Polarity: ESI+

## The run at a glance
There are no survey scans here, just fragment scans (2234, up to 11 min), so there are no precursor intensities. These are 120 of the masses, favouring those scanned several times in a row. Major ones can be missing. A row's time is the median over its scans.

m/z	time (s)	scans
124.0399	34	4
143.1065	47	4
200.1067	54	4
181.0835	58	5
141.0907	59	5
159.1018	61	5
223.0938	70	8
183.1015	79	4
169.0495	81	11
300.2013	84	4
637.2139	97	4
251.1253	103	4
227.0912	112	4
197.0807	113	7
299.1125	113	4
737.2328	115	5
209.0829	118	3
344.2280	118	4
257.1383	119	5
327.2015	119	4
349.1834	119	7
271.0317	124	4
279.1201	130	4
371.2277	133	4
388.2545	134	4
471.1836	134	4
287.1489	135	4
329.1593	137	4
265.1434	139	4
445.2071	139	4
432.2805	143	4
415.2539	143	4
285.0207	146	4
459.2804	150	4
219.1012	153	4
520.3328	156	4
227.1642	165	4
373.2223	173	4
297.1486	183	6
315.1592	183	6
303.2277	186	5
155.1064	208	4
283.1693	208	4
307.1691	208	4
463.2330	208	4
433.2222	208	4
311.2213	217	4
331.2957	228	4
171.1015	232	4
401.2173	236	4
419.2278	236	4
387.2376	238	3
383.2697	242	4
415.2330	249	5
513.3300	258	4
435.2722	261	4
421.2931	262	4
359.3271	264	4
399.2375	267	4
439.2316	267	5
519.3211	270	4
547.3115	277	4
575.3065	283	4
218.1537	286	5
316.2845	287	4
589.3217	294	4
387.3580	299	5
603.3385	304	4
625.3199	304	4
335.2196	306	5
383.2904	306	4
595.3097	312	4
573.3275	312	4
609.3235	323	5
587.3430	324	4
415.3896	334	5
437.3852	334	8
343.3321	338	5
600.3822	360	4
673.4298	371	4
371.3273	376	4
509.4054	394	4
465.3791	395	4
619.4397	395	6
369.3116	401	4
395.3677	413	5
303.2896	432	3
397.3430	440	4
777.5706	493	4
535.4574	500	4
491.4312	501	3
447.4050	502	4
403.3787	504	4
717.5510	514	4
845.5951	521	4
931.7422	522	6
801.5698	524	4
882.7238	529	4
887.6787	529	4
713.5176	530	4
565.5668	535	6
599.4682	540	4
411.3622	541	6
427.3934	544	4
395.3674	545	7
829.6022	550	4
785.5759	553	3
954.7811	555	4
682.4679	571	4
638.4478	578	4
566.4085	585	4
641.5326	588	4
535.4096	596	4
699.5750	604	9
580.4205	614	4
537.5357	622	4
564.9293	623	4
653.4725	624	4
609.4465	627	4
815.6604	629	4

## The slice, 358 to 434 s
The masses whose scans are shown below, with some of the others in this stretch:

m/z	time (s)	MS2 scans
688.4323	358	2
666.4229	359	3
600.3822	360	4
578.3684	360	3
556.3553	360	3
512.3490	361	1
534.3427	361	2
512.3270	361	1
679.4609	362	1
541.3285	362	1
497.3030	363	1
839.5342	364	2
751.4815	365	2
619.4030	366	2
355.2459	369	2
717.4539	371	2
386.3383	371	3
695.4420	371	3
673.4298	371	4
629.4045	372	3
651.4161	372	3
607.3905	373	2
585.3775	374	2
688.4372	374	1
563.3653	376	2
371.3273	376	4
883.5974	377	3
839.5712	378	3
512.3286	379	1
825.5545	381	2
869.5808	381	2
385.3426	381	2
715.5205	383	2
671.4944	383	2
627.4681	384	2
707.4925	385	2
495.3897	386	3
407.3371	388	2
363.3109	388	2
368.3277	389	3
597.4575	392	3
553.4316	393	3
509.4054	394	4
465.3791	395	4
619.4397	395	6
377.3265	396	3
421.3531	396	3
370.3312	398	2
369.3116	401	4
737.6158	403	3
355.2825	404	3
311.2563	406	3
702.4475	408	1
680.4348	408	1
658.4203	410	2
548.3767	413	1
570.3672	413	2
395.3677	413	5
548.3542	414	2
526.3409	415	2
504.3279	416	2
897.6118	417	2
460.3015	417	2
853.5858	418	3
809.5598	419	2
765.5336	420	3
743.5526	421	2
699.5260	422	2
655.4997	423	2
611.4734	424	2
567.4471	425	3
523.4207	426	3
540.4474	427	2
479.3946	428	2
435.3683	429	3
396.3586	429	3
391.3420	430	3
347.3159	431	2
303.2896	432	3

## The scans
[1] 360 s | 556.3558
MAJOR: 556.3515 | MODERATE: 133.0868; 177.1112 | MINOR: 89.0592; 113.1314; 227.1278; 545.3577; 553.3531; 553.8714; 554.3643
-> By mass alone: 89.0592 C4H9O2+. Commonly read as 89.0592 (polyethylene glycol unit), though other structures fit.

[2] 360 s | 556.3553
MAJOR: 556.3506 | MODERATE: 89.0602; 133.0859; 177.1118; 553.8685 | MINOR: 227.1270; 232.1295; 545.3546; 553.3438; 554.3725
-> By mass alone: 133.0859 C6H13O3+, 89.0602 C4H9O2+. Commonly read as 133.0859 (polyethylene glycol unit), 89.0602 (polyethylene glycol unit), though other structures fit.

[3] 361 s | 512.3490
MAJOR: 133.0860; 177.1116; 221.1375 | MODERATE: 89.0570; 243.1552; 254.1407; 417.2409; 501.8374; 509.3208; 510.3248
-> By mass alone: 133.0860 C6H13O3+. Commonly read as 133.0860 (polyethylene glycol unit), though other structures fit.

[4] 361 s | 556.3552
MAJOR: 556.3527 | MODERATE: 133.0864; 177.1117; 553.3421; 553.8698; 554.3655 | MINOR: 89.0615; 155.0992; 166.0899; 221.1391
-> By mass alone: 133.0864 C6H13O3+. Commonly read as 133.0864 (polyethylene glycol unit), though other structures fit.

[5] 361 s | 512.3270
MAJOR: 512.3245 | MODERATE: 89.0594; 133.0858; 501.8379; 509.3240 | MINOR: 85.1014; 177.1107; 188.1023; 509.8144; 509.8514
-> By mass alone: 133.0858 C6H13O3+, 89.0594 C4H9O2+, 85.1014 C6H13+. Commonly read as 133.0858 (polyethylene glycol unit), 89.0594 (polyethylene glycol unit), though other structures fit.

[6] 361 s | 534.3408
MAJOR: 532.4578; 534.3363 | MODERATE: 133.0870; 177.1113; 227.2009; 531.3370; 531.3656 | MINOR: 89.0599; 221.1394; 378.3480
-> By mass alone: 89.0599 C4H9O2+.

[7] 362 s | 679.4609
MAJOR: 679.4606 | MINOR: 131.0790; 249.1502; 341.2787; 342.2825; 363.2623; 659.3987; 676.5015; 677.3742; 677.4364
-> Best ion formula, uncertain: C33H68NaO12+. This ion alone may not settle the call.

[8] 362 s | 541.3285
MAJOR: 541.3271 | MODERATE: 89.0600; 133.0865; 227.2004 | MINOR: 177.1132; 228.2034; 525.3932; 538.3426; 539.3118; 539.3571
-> By mass alone: 89.0600 C4H9O2+. Commonly read as 89.0600 (polyethylene glycol unit), though other structures fit.

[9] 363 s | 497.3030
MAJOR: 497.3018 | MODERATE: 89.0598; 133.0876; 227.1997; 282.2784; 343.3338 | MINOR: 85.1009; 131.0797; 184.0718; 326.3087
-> By mass alone: 89.0598 C4H9O2+, 85.1009 C6H13+. Commonly read as 89.0598 (polyethylene glycol unit), though other structures fit.

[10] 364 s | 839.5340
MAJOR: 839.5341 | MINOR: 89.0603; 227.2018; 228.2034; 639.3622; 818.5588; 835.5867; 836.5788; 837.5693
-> Best ion formula, uncertain: C40H80NaO16+. This ion alone may not settle the call.

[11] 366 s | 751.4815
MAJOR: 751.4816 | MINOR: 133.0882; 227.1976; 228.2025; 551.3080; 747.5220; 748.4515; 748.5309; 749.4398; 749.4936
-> Best ion formula, uncertain: C36H72NaO14+. A better scan would help confirm this.

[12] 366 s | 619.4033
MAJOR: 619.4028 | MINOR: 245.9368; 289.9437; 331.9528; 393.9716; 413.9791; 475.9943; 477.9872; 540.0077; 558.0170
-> Best ion formula, uncertain: C30H60NaO11+. A better scan would help confirm this.

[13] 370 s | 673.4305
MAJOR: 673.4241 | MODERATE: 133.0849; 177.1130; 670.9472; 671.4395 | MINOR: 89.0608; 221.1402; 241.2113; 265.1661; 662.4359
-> No confident match or formula.

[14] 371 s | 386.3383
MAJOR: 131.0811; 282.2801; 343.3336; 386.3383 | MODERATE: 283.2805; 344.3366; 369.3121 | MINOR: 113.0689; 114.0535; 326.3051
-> Mass differences fit NH3 to 369.3121. By mass alone: 131.0811 C5H11N2O2+.

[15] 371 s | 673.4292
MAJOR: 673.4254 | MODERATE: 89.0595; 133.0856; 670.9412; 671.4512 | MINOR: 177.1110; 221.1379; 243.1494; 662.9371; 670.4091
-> By mass alone: 133.0856 C6H13O3+, 89.0595 C4H9O2+. Commonly read as 133.0856 (polyethylene glycol unit), 89.0595 (polyethylene glycol unit), though other structures fit.

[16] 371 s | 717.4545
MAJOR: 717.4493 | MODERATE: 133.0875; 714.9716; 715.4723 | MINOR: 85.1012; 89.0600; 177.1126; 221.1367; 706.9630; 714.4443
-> By mass alone: 89.0600 C4H9O2+, 85.1012 C6H13+.

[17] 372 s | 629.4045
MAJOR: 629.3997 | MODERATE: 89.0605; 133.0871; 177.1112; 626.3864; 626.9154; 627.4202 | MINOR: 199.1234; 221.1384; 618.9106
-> Not annotated.

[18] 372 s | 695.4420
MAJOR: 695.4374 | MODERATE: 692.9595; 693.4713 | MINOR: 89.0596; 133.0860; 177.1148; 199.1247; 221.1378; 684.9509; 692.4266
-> By mass alone: 133.0860 C6H13O3+, 89.0596 C4H9O2+. Commonly read as 133.0860 (polyethylene glycol unit), 89.0596 (polyethylene glycol unit), though other structures fit.

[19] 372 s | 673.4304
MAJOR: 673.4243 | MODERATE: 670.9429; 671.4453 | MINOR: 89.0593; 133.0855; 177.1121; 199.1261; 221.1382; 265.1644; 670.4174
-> By mass alone: 133.0855 C6H13O3+, 89.0593 C4H9O2+. Commonly read as 133.0855 (polyethylene glycol unit), 89.0593 (polyethylene glycol unit), though other structures fit.

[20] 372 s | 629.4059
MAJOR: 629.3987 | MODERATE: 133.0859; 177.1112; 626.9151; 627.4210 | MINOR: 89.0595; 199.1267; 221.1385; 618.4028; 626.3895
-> By mass alone: 133.0859 C6H13O3+, 89.0595 C4H9O2+. Commonly read as 133.0859 (polyethylene glycol unit), 89.0595 (polyethylene glycol unit), though other structures fit.

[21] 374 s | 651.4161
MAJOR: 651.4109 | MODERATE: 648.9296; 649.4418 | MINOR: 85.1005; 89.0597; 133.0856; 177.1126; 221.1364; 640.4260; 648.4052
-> By mass alone: 133.0856 C6H13O3+, 89.0597 C4H9O2+, 85.1005 C6H13+. Commonly read as 133.0856 (polyethylene glycol unit), 89.0597 (polyethylene glycol unit), though other structures fit.

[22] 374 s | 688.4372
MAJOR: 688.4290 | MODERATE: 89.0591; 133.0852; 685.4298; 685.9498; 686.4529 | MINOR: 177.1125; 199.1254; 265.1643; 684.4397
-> By mass alone: 89.0591 C4H9O2+. Commonly read as 89.0591 (polyethylene glycol unit), though other structures fit.

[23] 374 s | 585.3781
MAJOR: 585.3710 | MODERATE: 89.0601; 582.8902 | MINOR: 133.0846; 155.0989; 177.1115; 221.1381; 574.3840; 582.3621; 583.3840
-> By mass alone: 89.0601 C4H9O2+. Commonly read as 89.0601 (polyethylene glycol unit), though other structures fit.

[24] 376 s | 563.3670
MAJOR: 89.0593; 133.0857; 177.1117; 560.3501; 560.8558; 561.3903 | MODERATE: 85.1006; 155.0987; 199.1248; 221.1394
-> By mass alone: 133.0857 C6H13O3+, 89.0593 C4H9O2+, 85.1006 C6H13+. Commonly read as 133.0857 (polyethylene glycol unit), 89.0593 (polyethylene glycol unit), though other structures fit.

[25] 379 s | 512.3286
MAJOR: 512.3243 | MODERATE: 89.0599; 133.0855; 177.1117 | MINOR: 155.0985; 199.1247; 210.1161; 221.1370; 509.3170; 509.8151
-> By mass alone: 133.0855 C6H13O3+, 89.0599 C4H9O2+. Commonly read as 133.0855 (polyethylene glycol unit), 89.0599 (polyethylene glycol unit), though other structures fit.

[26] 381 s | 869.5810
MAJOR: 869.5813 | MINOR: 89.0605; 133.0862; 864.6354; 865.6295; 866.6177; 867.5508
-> Best ion formula, uncertain: C42H86NaO16+. This ion alone may not settle the call.

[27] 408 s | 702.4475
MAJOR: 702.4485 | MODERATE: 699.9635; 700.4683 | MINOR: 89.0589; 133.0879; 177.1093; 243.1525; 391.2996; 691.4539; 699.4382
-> By mass alone: 89.0589 C4H9O2+. Commonly read as 89.0589 (polyethylene glycol unit), though other structures fit.

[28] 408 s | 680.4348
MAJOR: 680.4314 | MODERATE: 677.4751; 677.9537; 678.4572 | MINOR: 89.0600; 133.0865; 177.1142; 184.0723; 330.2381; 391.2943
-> By mass alone: 89.0600 C4H9O2+. Commonly read as 89.0600 (polyethylene glycol unit), though other structures fit.

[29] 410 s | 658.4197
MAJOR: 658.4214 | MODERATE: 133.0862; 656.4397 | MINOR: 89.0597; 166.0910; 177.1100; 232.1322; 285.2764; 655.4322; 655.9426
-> By mass alone: 133.0862 C6H13O3+, 89.0597 C4H9O2+. Commonly read as 133.0862 (polyethylene glycol unit), 89.0597 (polyethylene glycol unit), though other structures fit.

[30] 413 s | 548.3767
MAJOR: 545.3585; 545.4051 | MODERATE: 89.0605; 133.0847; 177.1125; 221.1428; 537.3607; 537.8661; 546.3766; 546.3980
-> Unknown.

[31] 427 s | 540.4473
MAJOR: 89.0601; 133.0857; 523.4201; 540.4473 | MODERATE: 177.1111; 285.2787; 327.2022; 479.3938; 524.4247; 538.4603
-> C28H62NO8+; most likely C28H58O8 as [M+NH4]+. No structure assigned. Estimated probability 0.88.
Peak assignments: m/z 540.4473 precursor; m/z 523.4201 C28H59O8+ (NH3 lost); m/z 479.3938 C26H55O7+ (C2H7NO lost); m/z 327.2022 C14H31O8+; m/z 285.2787 C18H37O2+
Structure candidates for C28H58O8 [M+NH4]+, most likely first: CCCCCCCCCCCCCCOCCOCCOCCOCCOCCOCCOCCO: 0.46; none of these: 0.54

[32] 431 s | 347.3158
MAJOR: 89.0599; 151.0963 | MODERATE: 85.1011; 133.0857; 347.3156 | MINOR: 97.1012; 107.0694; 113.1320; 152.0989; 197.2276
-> [M+H]+ of C20H42O4; probably 2-[2-(2-tetradecoxyethoxy)ethoxy]ethanol, CCCCCCCCCCCCCCOCCOCCOCCO or a near isomer. Estimated probability 0.73. Likely class: Organooxygen compounds.
Peak assignments: m/z 347.3156 precursor; m/z 151.0963 C6H15O4+; m/z 113.1320 C8H17+; m/z 85.1011 C6H13+

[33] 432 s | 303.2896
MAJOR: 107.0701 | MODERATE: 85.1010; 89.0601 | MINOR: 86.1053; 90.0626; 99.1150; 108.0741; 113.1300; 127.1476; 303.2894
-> [M+H]+ of C18H38O3; a weak lead is 2-(2-tetradecoxyethoxy)ethanol, CCCCCCCCCCCCCCOCCOCCO or something close to it. Estimated probability 0.52.
Peak assignments: m/z 303.2894 precursor; m/z 127.1476 C9H19+; m/z 107.0701 C4H11O3+; m/z 85.1010 C6H13+

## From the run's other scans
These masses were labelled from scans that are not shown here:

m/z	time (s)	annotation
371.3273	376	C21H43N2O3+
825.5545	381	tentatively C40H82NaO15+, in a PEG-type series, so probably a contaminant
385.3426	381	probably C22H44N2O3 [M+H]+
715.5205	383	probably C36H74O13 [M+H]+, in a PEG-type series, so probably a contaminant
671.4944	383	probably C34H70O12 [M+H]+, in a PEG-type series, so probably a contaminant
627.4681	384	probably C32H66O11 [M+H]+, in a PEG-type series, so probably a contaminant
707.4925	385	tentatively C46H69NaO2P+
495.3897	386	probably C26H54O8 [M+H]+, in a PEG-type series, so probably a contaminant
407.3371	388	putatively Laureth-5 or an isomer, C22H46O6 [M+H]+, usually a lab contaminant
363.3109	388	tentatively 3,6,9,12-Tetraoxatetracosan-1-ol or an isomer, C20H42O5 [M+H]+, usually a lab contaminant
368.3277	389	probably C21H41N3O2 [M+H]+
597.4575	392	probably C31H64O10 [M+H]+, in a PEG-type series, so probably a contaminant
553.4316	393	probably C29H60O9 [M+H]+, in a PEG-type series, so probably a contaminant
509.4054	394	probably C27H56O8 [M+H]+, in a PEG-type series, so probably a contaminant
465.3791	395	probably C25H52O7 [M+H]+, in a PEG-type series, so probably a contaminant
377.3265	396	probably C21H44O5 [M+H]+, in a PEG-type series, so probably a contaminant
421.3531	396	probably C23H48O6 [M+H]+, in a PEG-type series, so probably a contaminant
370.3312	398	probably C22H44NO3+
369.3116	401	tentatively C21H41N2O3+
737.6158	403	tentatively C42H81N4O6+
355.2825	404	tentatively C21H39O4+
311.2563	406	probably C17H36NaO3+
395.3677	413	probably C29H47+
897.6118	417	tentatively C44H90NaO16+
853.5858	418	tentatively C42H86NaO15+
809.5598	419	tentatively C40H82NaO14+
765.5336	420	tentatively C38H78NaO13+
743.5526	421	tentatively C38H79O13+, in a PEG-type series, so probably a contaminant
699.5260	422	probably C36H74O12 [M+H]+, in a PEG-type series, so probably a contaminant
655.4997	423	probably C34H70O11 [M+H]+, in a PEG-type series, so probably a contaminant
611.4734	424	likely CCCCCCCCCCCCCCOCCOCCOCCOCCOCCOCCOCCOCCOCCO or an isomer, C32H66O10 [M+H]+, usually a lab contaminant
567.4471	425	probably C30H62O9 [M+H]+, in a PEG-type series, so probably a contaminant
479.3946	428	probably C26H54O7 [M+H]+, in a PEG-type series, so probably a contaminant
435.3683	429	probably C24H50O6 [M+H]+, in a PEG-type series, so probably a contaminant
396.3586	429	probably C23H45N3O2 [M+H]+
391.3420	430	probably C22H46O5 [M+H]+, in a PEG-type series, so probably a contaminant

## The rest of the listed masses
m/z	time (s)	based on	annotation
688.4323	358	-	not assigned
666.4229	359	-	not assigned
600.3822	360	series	probably a PEG-type polymer or detergent, one of a series with steps of C2H4O
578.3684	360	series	probably a PEG-type polymer or detergent, one of a series with steps of C2H4O
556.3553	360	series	probably a PEG-type polymer or detergent, one of a series with steps of C2H4O
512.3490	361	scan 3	not assigned
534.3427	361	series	probably a PEG-type polymer or detergent, one of a series with steps of C2H4O
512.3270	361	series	probably a PEG-type polymer or detergent, one of a series with steps of C2H4O
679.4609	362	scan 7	tentatively C33H68NaO12+
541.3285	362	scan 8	not assigned
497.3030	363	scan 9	not assigned
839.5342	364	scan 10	tentatively C40H80NaO16+
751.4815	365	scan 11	tentatively C36H72NaO14+
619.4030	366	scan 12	tentatively C30H60NaO11+
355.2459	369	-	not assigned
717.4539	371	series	probably a PEG-type polymer or detergent, one of a series with steps of C2H4O
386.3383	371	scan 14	not assigned
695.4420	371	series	probably a PEG-type polymer or detergent, one of a series with steps of C2H4O
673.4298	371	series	probably a PEG-type polymer or detergent, one of a series with steps of C2H4O
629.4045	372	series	probably a PEG-type polymer or detergent, one of a series with steps of C2H4O
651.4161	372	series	probably a PEG-type polymer or detergent, one of a series with steps of C2H4O
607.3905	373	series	probably a PEG-type polymer or detergent, one of a series with steps of C2H4O
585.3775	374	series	probably a PEG-type polymer or detergent, one of a series with steps of C2H4O
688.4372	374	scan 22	not assigned
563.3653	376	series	probably a PEG-type polymer or detergent, one of a series with steps of C2H4O
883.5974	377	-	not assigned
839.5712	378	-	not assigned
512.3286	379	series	probably a PEG-type polymer or detergent, one of a series with steps of C2H4O
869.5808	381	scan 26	tentatively C42H86NaO16+, in a PEG-type series, so probably a contaminant
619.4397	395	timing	probably [M+Na]+ of the molecule that gives 597.4575 (C31H64O10), in a PEG-type series, so probably a contaminant
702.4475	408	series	probably a PEG-type polymer or detergent, one of a series with steps of C2H4O
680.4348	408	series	probably a PEG-type polymer or detergent, one of a series with steps of C2H4O
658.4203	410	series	probably a PEG-type polymer or detergent, one of a series with steps of C2H4O
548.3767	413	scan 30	not assigned
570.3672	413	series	probably a PEG-type polymer or detergent, one of a series with steps of C2H4O
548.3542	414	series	probably a PEG-type polymer or detergent, one of a series with steps of C2H4O
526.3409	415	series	probably a PEG-type polymer or detergent, one of a series with steps of C2H4O
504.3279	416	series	probably a PEG-type polymer or detergent, one of a series with steps of C2H4O
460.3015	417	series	probably a PEG-type polymer or detergent, one of a series with steps of C2H4O
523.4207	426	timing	probably [M+H]+ of the molecule that gives 540.4474 (C28H58O8)
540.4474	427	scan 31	probably C28H58O8 [M+NH4]+
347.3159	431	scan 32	likely 2-[2-(2-tetradecoxyethoxy)ethoxy]ethanol or an isomer, C20H42O4 [M+H]+, usually a lab contaminant
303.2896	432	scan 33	tentatively 2-(2-tetradecoxyethoxy)ethanol or an isomer, C18H38O3 [M+H]+, usually a lab contaminant

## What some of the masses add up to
- At 392 s, 2 masses probably come from one molecule, C31H64O10, in a PEG-type series, so probably a contaminant: 597.4575 [M+H]+ and 619.4397 [M+Na]+.
- At 427 s, 2 masses probably come from one molecule, C28H58O8: 540.4474 [M+NH4]+ and 523.4207 [M+H]+.